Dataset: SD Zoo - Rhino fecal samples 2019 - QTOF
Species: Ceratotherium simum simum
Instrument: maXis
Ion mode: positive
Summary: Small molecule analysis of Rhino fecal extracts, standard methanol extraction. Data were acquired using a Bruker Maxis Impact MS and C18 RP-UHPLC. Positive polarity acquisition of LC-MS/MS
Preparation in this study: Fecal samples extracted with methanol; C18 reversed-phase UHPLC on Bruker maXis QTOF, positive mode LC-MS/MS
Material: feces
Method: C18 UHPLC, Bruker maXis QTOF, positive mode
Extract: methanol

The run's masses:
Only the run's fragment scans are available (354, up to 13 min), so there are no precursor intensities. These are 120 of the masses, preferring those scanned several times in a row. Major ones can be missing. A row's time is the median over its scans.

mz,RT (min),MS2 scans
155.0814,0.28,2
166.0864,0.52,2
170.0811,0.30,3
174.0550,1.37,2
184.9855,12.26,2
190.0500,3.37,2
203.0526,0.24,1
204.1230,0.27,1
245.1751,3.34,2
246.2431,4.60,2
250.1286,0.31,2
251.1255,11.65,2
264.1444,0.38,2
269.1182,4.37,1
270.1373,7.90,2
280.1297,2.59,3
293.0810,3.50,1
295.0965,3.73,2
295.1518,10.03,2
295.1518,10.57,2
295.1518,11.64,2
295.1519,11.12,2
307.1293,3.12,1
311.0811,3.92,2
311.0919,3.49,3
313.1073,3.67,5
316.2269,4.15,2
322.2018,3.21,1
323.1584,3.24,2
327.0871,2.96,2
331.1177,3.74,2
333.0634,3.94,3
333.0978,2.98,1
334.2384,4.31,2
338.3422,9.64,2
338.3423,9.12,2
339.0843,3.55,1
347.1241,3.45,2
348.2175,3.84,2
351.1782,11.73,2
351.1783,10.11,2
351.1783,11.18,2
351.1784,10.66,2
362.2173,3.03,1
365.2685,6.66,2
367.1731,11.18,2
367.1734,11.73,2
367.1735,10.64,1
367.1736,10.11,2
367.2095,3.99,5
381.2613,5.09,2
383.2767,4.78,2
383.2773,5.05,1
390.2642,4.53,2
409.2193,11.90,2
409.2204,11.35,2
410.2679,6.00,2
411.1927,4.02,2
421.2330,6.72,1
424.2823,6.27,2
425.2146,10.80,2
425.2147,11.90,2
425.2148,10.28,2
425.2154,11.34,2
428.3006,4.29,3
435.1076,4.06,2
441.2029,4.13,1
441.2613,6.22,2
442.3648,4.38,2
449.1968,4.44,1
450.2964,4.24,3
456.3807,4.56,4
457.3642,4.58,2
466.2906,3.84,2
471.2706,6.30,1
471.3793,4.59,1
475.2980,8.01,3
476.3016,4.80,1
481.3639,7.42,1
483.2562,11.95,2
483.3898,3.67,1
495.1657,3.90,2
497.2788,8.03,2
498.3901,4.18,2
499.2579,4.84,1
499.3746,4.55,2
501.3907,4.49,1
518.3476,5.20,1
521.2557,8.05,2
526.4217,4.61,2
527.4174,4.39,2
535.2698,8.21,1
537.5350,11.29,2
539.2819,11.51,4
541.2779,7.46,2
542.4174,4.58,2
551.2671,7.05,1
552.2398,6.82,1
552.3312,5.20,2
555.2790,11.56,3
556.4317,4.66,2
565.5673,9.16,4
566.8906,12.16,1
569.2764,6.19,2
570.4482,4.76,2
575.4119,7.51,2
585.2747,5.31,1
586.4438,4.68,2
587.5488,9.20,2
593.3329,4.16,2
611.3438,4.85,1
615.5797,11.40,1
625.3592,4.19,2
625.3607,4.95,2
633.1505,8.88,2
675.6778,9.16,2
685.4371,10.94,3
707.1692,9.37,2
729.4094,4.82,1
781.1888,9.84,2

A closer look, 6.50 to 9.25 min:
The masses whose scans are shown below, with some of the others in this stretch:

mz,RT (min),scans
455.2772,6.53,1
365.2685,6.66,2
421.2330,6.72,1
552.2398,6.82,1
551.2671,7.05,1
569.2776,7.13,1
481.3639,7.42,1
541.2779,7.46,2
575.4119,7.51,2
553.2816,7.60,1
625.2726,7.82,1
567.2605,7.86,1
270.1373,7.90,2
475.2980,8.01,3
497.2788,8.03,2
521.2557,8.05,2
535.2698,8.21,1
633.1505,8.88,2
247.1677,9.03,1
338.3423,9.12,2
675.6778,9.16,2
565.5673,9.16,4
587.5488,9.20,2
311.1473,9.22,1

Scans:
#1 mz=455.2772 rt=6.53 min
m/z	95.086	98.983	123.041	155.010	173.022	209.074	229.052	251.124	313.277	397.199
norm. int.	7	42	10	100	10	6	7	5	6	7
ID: Tentative composition C21H44O8P+. Likely class: Glycerophospholipids. This scan alone may not settle the call.
Fragment ions: 95.086 C7H11+ | 98.983 H4O4P+ | 155.010 C3H8O5P+ | 397.199 C17H34O8P+

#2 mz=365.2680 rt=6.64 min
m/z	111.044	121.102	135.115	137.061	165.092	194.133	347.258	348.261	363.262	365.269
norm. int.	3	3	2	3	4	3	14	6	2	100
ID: Tentative composition C22H37O4+.

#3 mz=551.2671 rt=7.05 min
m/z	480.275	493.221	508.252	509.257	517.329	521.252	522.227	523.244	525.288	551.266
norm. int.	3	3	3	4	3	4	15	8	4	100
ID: Tentative composition C33H35N4O4+. This scan alone may not settle the call.

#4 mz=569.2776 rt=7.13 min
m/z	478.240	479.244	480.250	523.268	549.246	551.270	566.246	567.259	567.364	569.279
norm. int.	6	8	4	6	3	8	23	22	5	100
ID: No confident formula. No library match.

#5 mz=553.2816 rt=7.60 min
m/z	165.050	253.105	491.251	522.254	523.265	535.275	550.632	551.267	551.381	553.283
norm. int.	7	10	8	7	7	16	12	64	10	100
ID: No confident formula. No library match.

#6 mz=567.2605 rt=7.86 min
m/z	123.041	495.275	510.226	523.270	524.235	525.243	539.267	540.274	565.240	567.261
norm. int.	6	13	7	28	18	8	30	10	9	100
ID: Tentative composition C33H35N4O5+.
Possible structures for C33H34N4O5 [M+H]+ (probability): C=Cc1c2[nH]c(c1C)C=C1NC(=C3c4[nH]c(c(C)c4C(=O)C3C(=O)O)C=c3[nH]c(c(C)c3C)=C2)C(CCC(=O)O)C1C, p=0.09 | C=Cc1c2[nH]c(c1C)C=C1NC(=C3c4[nH]c(c(C)c4C(=O)C3C(=O)O)C=c3cc(C)c([nH]3)=C2)C(CCC(=O)OC)C1C, p=0.05 | C=Cc1c(C)c2[nH]c1=Cc1[nH]c(c(CC)c1C)CC1=C(C)c3c(O)oc(=O)c(c3=N1)=C1N=C(C=2)C(C)C1CCC(=O)O, p=0.03 | none of these, p=0.83
Fragment ions: 123.041 C2H7N2O4+ | 495.275 C31H35N4O2+ | 523.270 C32H35N4O3+ | 539.267 C32H35N4O4+ | 567.261 C33H35N4O5+ (precursor)

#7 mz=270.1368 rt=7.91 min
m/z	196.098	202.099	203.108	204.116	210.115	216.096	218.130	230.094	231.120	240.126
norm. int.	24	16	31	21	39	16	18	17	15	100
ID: Precursor loses CH2O to 240.126, C2H4O2 to 210.115. No confident formula. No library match.

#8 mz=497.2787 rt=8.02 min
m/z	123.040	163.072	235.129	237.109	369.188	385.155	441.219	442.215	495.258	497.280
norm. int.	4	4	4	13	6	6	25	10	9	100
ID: Tentative composition C24H41N4O5S+. This scan alone may not settle the call.

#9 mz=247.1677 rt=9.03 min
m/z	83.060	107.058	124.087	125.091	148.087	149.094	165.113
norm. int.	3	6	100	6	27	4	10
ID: Tentative composition C12H19N6+.
Fragment ions: 124.087 C6H10N3+ | 148.087 C8H10N3+ | 165.113 C8H13N4+

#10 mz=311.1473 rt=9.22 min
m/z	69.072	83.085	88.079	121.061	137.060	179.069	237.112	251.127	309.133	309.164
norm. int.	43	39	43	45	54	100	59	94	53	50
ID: Tentative composition C16H23O6+. This scan alone may not settle the call.

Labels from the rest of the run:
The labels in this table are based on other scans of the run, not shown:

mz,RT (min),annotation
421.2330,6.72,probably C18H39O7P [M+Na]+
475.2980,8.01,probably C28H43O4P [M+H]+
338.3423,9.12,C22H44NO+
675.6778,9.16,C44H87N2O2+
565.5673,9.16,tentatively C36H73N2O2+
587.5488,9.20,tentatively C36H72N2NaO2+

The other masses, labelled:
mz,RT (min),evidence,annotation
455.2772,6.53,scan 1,tentatively C21H44O8P+
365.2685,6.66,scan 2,tentatively C22H37O4+
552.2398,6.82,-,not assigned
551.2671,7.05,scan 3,tentatively C33H35N4O4+
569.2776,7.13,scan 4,not assigned
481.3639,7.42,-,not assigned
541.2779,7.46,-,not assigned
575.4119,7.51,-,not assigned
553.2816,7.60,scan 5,not assigned
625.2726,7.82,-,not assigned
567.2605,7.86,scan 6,tentatively C33H35N4O5+
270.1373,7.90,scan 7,not assigned
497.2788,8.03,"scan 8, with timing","tentatively C24H41N4O5S+, though it may just be [M+Na]+ of the molecule that gives 475.2980 (C28H43O4P)"
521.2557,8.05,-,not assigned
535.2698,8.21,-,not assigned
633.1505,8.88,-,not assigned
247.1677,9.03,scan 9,tentatively C12H19N6+
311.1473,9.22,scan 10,tentatively C16H23O6+